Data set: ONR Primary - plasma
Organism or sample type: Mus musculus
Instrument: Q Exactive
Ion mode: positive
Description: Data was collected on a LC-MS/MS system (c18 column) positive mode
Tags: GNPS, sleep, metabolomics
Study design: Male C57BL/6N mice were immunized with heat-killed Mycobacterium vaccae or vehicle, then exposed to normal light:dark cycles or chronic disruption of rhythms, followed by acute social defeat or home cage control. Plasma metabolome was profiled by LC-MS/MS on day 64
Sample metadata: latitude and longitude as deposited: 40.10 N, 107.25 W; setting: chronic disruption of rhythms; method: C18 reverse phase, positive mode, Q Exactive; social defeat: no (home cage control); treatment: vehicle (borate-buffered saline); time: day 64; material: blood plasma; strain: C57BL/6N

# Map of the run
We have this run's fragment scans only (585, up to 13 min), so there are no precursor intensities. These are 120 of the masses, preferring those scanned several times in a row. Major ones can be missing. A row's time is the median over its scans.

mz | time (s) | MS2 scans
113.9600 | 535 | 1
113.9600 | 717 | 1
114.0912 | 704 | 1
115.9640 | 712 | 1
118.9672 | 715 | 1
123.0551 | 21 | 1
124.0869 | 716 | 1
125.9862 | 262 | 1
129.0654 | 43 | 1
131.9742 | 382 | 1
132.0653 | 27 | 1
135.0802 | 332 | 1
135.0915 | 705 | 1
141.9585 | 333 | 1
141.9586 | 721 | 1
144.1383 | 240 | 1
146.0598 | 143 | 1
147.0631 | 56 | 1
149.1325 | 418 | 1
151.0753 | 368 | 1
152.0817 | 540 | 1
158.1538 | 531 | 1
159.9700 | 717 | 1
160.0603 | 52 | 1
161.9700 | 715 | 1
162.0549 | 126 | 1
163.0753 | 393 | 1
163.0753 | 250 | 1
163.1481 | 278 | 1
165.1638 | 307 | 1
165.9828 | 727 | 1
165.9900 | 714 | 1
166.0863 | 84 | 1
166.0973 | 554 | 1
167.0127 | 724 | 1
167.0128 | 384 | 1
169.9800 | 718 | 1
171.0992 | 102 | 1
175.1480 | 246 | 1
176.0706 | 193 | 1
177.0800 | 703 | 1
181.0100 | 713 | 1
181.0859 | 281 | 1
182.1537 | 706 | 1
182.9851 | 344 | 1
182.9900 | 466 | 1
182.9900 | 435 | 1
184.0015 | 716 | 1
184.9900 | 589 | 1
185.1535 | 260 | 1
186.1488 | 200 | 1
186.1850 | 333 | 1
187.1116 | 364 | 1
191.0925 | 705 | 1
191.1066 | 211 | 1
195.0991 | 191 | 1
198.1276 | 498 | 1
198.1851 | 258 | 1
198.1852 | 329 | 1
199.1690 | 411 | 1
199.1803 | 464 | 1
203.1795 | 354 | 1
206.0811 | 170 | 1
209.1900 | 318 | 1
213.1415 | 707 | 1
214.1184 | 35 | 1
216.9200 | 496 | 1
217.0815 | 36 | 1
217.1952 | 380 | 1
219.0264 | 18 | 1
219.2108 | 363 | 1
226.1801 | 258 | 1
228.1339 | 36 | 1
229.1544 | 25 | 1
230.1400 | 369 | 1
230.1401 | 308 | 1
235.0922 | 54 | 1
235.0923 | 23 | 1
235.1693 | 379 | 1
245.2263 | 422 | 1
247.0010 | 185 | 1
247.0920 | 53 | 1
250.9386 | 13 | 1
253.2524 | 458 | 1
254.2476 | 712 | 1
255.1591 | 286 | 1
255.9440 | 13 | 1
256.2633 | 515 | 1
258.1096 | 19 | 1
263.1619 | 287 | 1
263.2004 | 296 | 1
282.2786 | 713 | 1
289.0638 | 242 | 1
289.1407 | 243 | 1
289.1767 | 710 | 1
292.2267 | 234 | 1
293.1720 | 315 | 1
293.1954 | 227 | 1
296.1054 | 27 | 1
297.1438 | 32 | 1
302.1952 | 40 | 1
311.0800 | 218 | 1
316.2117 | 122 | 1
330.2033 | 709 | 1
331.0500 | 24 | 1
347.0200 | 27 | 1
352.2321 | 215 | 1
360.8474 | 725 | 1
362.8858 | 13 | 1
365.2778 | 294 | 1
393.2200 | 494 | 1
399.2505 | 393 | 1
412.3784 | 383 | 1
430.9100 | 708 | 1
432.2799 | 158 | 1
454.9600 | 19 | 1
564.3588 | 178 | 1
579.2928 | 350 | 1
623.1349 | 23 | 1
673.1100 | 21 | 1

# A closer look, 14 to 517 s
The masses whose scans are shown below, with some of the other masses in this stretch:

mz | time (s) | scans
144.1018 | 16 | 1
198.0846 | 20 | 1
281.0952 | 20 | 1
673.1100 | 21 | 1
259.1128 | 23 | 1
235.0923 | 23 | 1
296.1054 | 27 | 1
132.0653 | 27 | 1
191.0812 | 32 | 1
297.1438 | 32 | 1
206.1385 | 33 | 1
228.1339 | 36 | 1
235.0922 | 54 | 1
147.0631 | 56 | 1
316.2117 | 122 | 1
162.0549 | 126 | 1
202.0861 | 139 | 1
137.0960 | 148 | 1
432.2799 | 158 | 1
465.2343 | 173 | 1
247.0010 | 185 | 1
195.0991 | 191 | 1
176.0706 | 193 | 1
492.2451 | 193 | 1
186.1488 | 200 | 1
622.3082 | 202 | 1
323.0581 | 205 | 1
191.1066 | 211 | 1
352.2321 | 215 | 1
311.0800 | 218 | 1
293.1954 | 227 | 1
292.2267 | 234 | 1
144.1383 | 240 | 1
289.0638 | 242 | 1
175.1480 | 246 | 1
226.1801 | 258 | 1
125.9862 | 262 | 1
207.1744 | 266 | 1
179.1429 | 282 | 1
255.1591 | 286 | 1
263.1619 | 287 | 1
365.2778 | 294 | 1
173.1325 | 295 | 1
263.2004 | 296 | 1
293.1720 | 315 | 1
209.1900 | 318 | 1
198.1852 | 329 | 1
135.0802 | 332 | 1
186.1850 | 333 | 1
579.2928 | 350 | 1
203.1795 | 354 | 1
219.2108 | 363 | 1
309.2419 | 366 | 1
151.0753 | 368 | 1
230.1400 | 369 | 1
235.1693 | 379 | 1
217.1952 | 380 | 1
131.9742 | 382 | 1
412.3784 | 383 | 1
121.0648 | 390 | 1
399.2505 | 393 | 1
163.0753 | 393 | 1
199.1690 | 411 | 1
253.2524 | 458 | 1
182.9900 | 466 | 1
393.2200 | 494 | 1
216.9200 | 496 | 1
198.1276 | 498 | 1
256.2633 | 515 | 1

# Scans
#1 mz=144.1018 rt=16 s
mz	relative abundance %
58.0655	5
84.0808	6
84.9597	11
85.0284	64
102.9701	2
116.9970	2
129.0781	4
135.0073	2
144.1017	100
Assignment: The ion is C7H14NO2+. Class: Fatty Acyls.
Possible structures for C7H14NO2 [M]+ (probability): 4-(trimethylammonio)but-2-enoate, C[N+](C)(C)CC=CC(=O)O (49%); not listed (51%)
Annotated peaks: m/z 58.0655 C3H8N+; m/z 84.0808 C5H10N+; m/z 85.0284 C4H5O2+; m/z 144.1017 C7H14NO2+ (precursor)

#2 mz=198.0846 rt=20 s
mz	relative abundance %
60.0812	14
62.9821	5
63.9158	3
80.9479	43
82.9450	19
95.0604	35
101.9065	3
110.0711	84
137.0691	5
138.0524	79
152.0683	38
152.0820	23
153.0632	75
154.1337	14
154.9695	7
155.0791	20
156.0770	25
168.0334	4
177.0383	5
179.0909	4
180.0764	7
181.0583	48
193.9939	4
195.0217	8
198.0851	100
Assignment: [M+Na]+ of C6H13N3O3, probably Citrulline, NC(=O)NCCCC(N)C(=O)O. Class: Carboxylic acids and derivatives.
Possible structures for C6H13N3O3 [M+Na]+ (probability): Citrulline, NC(=O)NCCCC(N)C(=O)O (83%); not listed (17%)
Annotated peaks: m/z 60.0812 C3H10N+; m/z 95.0604 C5H7N2+; m/z 110.0711 C5H8N3+; m/z 137.0691 C5H10N2NaO+; m/z 138.0524 C5H9NNaO2+; m/z 153.0632 C5H10N2NaO2+; m/z 155.0791 C5H12N2NaO2+; m/z 156.0770 C6H10N3O2+; m/z 181.0583 C6H10N2NaO3+; m/z 198.0851 C6H13N3NaO3+ (precursor)

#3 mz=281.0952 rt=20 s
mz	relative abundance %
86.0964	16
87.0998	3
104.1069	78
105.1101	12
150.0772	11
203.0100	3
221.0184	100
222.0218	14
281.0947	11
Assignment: C8H20NO6P, seen as [M+Na]+; assigned to Glycero-3-phosphocholine, C[N+](C)(C)CCOP(=O)([O-])OCC(O)CO. Class: Glycerophospholipids. The selected precursor is its M+1 isotope peak.

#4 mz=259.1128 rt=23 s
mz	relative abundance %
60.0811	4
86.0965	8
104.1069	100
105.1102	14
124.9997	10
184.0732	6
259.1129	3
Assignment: The ion is C8H21NO6P+. Class: Glycerophospholipids. The selected precursor is its M+1 isotope peak.

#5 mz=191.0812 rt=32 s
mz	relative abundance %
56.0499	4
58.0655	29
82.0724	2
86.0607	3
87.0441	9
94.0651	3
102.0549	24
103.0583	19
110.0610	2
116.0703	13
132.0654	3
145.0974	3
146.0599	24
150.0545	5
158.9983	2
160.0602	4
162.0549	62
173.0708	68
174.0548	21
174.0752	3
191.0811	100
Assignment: The ion is C10H11N2O2+.
Annotated peaks: m/z 56.0499 C3H6N+; m/z 87.0441 C4H7O2+; m/z 102.0549 C4H8NO2+; m/z 146.0599 C9H8NO+; m/z 150.0545 C8H8NO2+; m/z 162.0549 C9H8NO2+; m/z 173.0708 C10H9N2O+; m/z 174.0548 C10H8NO2+; m/z 191.0811 C10H11N2O2+ (precursor)

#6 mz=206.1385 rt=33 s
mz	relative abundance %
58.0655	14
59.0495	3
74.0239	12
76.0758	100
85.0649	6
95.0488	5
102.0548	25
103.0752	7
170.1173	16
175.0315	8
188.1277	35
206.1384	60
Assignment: Level 2: Dexpanthenol | C9H19NO4 | [M+H]+ | CC(C)(CO)C(O)C(=O)NCCCO. Class: Lipids and lipid-like molecules > Fatty Acyls.
Annotated peaks: m/z 58.0655 C3H8N+; m/z 59.0495 C3H7O+; m/z 74.0239 C2H4NO2+; m/z 76.0758 C3H10NO+; m/z 85.0649 C5H9O+; m/z 95.0488 C6H7O+; m/z 102.0548 C4H8NO2+ from *C(=O)NCCCO; m/z 103.0752 C5H11O2+ from *C(O)C(C)(C)CO; m/z 170.1173 C9H16NO2+; m/z 188.1277 C9H18NO3+; m/z 206.1384 C9H20NO4+ (precursor)

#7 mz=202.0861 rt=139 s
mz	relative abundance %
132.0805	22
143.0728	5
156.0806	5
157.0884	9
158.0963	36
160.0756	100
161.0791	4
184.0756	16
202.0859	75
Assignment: The ion is C12H12NO2+.
Annotated peaks: m/z 132.0805 C9H10N+; m/z 156.0806 C11H10N+; m/z 158.0963 C11H12N+; m/z 160.0756 C10H10NO+; m/z 184.0756 C12H10NO+; m/z 202.0859 C12H12NO2+ (precursor)

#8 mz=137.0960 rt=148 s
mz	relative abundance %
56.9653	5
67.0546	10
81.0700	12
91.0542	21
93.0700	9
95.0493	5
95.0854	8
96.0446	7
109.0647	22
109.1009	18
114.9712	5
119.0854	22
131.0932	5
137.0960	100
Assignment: The ion is C9H13O+.
Annotated peaks: m/z 67.0546 C5H7+; m/z 81.0700 C6H9+; m/z 91.0542 C7H7+; m/z 93.0700 C7H9+; m/z 95.0493 C6H7O+; m/z 95.0854 C7H11+; m/z 109.0647 C7H9O+; m/z 109.1009 C8H13+; m/z 119.0854 C9H11+; m/z 137.0960 C9H13O+ (precursor)

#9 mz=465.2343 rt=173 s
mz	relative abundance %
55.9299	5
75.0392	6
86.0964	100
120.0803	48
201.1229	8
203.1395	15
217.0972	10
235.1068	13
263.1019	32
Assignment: Likely formula C22H32N4O7 ([M+H]+, ion C22H33N4O7+). Class: Polypeptides.
Possible structures for C22H32N4O7 [M+H]+ (probability): CC(C)CC(NC(=O)C(CC(=O)O)NC(=O)C(N)Cc1ccccc1)C(=O)NC(C)C(=O)O (in silico) (16%); CCC(C)C(NC(=O)C(CC(=O)O)NC(=O)C(N)Cc1ccccc1)C(=O)NC(C)C(=O)O (in silico) (4%); not listed (80%)
Annotated peaks: m/z 86.0964 C5H12N+; m/z 120.0803 C8H10N+; m/z 201.1229 C9H17N2O3+; m/z 203.1395 C9H19N2O3+; m/z 217.0972 C12H13N2O2+; m/z 235.1068 C12H15N2O3+; m/z 263.1019 C13H15N2O4+

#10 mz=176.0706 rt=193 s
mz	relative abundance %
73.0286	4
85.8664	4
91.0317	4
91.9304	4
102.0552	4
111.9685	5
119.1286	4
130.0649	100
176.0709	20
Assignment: Likely formula C10H9NO2 ([M+H]+, ion C10H10NO2+).
Possible structures for C10H9NO2 [M+H]+ (probability): Indole-3-acetic acid, O=C(O)Cc1c[nH]c2ccccc12 (26%); not listed (74%)
Annotated peaks: m/z 130.0649 C9H8N+; m/z 176.0709 C10H10NO2+ (precursor)

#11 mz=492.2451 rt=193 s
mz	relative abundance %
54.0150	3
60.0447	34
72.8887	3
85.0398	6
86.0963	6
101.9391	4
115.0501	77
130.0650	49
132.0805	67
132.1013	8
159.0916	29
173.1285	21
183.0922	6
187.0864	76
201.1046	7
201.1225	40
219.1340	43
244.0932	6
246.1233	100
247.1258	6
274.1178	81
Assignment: Likely formula C23H33N5O7 ([M+H]+, ion C23H34N5O7+). Class: Polypeptides.
Possible structures for C23H33N5O7 [M+H]+ (probability): CC(C)CC(NC(=O)C(CO)NC(=O)C(Cc1c[nH]c2ccccc12)NC(=O)C(N)CO)C(=O)O (in silico) (11%); CCC(C)C(NC(=O)C(CO)NC(=O)C(Cc1c[nH]c2ccccc12)NC(=O)C(N)CO)C(=O)O (in silico) (4%); not listed (85%)
Annotated peaks: m/z 60.0447 C2H6NO+; m/z 85.0398 C3H5N2O+; m/z 86.0963 C5H12N+; m/z 115.0501 C4H7N2O2+; m/z 130.0650 C9H8N+; m/z 132.0805 C9H10N+; m/z 132.1013 C6H14NO2+; m/z 159.0916 C10H11N2+; m/z 173.1285 C8H17N2O2+; m/z 183.0922 C12H11N2+; m/z 187.0864 C11H11N2O+; m/z 201.1225 C9H17N2O3+; m/z 219.1340 C9H19N2O4+; m/z 244.0932 C9H14N3O5+; m/z 246.1233 C13H16N3O2+; m/z 274.1178 C14H16N3O3+

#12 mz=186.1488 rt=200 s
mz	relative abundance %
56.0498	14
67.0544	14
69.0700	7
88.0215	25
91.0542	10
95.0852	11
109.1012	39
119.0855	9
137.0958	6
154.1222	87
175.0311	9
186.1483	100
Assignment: The ion is C10H20NO2+.
Annotated peaks: m/z 56.0498 C3H6N+; m/z 67.0544 C5H7+; m/z 69.0700 C5H9+; m/z 91.0542 C7H7+; m/z 95.0852 C7H11+; m/z 109.1012 C8H13+; m/z 119.0855 C9H11+; m/z 137.0958 C9H13O+; m/z 154.1222 C9H16NO+; m/z 186.1483 C10H20NO2+ (precursor)

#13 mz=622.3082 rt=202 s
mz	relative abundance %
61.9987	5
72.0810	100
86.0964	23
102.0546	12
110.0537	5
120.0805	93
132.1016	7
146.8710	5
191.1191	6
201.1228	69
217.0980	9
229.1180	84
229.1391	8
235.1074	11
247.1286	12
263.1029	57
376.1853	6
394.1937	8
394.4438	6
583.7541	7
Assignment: Likely formula C29H43N5O10 ([M+H]+, ion C29H44N5O10+). Class: Carboxylic acids and derivatives.
Annotated peaks: m/z 72.0810 C4H10N+; m/z 86.0964 C5H12N+; m/z 102.0546 C4H8NO2+; m/z 120.0805 C8H10N+; m/z 132.1016 C6H14NO2+; m/z 201.1228 C9H17N2O3+; m/z 229.1180 C10H17N2O4+; m/z 235.1074 C12H15N2O3+; m/z 247.1286 C10H19N2O5+; m/z 263.1029 C13H15N2O4+; m/z 376.1853 C19H26N3O5+; m/z 394.1937 C14H28N5O8+

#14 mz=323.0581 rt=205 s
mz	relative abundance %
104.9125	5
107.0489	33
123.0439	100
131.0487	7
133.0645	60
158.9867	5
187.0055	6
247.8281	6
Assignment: Likely formula C15H14O6S ([M+H]+, ion C15H15O6S+).
Possible structures for C15H14O6S [M+H]+ (probability): O=S(=O)(O)Oc1ccc(C2COc3cc(O)ccc3C2)cc1 (31%); not listed (69%)
Annotated peaks: m/z 107.0489 C7H7O+; m/z 123.0439 C7H7O2+; m/z 131.0487 C9H7O+; m/z 133.0645 C9H9O+; m/z 187.0055 C7H7O4S+

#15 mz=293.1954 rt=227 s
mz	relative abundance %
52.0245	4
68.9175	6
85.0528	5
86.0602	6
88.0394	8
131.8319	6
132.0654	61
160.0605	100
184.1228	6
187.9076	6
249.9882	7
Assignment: Small ions: 88.0394 C3H6NO2+, 86.0602 C4H8NO+. Formula: undetermined. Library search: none.

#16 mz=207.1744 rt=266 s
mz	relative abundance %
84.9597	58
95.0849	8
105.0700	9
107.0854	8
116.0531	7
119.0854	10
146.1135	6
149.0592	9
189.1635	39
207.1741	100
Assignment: Ion formula probably C14H23O+.

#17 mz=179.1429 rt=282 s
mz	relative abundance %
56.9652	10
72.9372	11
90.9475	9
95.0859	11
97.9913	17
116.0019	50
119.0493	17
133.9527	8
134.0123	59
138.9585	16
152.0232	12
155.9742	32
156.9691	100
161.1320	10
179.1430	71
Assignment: The ion is C12H19O+. Another ion of the same compound would help confirm this. Some main peaks are unassigned, so the spectrum may be mixed.

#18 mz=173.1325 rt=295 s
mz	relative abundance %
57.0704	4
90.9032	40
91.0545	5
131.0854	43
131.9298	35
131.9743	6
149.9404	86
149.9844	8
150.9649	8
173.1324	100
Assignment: Ion formula probably C13H17+. This spectrum alone may not be enough to confirm it. Some main peaks are unassigned, so the spectrum may be mixed.

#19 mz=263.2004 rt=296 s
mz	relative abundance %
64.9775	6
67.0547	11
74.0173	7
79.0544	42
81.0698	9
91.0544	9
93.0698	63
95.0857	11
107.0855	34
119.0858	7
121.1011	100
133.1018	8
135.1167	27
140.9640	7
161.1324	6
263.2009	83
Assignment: A weak lead: FA 17:3;O, C17H28O3, [M+H-H2O]+.
Annotated peaks: m/z 67.0547 C5H7+; m/z 79.0544 C6H7+; m/z 81.0698 C6H9+; m/z 91.0544 C7H7+; m/z 93.0698 C7H9+; m/z 95.0857 C7H11+; m/z 107.0855 C8H11+; m/z 119.0858 C9H11+; m/z 121.1011 C9H13+; m/z 133.1018 C10H13+; m/z 135.1167 C10H15+; m/z 161.1324 C12H17+; m/z 263.2009 C17H27O2+ (precursor)

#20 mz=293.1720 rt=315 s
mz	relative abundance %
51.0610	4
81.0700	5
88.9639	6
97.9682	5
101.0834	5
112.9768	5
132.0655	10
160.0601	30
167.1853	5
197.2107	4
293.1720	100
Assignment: Small ions: 160.0601 C6H10NO4+, 132.0655 C5H10NO3+, 81.0700 C6H9+. Formula: undetermined. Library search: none.

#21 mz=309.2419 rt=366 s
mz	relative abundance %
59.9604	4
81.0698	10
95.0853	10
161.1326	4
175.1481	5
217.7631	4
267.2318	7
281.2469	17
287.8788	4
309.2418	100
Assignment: Ion formula probably C19H33O3+.
Annotated peaks: m/z 81.0698 C6H9+; m/z 95.0853 C7H11+; m/z 161.1326 C12H17+; m/z 175.1481 C13H19+; m/z 267.2318 C17H31O2+; m/z 281.2469 C18H33O2+; m/z 309.2418 C19H33O3+ (precursor)

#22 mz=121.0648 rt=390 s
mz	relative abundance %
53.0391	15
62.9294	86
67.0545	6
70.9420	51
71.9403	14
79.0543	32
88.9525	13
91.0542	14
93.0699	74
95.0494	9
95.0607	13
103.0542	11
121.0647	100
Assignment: The ion is C8H9O+.

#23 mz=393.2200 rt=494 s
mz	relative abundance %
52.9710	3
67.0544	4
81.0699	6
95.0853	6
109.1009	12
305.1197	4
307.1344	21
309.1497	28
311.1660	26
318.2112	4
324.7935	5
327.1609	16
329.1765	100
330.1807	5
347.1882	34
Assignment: Small ions: 109.1009 C8H13+, 95.0853 C7H11+, 81.0699 C6H9+. Formula: undetermined. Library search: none.

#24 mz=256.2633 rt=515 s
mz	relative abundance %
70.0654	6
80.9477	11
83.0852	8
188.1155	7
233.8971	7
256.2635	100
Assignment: Likely formula C16H33NO ([M+H]+, ion C16H34NO+).

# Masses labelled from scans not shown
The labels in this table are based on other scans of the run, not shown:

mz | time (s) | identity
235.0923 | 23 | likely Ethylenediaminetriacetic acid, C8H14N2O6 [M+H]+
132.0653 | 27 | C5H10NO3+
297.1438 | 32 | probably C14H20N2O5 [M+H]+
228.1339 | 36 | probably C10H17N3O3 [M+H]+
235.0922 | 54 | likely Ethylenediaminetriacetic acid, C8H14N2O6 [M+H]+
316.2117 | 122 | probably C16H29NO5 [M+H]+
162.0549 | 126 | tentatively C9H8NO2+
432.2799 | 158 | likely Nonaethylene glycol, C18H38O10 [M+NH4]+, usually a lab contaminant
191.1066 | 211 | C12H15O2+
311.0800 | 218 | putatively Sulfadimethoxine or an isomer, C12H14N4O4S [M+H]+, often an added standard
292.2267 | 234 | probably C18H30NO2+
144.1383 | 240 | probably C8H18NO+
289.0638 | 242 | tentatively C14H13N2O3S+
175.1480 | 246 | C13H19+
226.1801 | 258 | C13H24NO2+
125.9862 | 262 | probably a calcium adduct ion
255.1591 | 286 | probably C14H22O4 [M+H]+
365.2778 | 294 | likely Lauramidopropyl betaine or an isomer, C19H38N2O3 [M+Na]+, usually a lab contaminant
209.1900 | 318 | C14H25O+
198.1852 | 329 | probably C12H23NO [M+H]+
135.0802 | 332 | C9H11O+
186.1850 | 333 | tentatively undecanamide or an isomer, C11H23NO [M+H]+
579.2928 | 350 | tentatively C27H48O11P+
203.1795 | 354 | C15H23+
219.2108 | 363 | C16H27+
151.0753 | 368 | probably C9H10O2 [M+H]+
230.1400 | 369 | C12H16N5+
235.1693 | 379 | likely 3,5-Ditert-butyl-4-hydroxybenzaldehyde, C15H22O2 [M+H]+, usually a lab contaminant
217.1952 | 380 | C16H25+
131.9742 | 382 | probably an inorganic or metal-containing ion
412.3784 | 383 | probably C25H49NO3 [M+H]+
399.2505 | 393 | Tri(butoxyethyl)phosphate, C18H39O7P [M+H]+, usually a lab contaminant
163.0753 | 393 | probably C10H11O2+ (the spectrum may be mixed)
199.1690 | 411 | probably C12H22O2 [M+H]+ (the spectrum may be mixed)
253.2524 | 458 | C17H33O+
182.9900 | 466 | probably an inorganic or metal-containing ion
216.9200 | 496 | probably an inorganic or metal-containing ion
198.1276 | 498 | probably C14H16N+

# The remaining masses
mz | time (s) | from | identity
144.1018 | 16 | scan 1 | C7H14NO2+
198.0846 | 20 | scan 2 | likely Citrulline, C6H13N3O3 [M+Na]+
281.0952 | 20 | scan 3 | perhaps an isotope peak of C8H20NNaO6P+
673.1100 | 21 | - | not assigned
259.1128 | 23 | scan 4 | perhaps an isotope peak of C8H21NO6P+
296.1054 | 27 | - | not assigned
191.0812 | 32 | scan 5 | C10H11N2O2+
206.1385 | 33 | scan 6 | putatively Dexpanthenol, C9H19NO4 [M+H]+
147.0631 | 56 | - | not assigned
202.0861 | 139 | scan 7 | C12H12NO2+
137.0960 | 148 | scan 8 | C9H13O+
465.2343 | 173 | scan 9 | probably C22H32N4O7 [M+H]+
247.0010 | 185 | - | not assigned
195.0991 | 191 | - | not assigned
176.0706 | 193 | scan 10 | probably C10H9NO2 [M+H]+
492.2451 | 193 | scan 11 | probably C23H33N5O7 [M+H]+
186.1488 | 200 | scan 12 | C10H20NO2+
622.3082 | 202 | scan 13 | probably C29H43N5O10 [M+H]+
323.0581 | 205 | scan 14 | probably C15H14O6S [M+H]+
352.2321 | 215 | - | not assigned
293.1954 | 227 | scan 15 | not assigned
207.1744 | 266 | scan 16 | tentatively C14H23O+
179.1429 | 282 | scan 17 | probably C12H19O+ (the spectrum may be mixed)
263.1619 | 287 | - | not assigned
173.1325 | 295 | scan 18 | tentatively C13H17+ (the spectrum may be mixed)
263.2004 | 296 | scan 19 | tentatively FA 17:3;O, C17H28O3 [M+H-H2O]+
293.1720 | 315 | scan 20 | not assigned
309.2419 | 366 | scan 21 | tentatively C19H33O3+
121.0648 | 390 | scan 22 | probably C8H9O+
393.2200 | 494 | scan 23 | not assigned
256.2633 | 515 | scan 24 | probably C16H33NO [M+H]+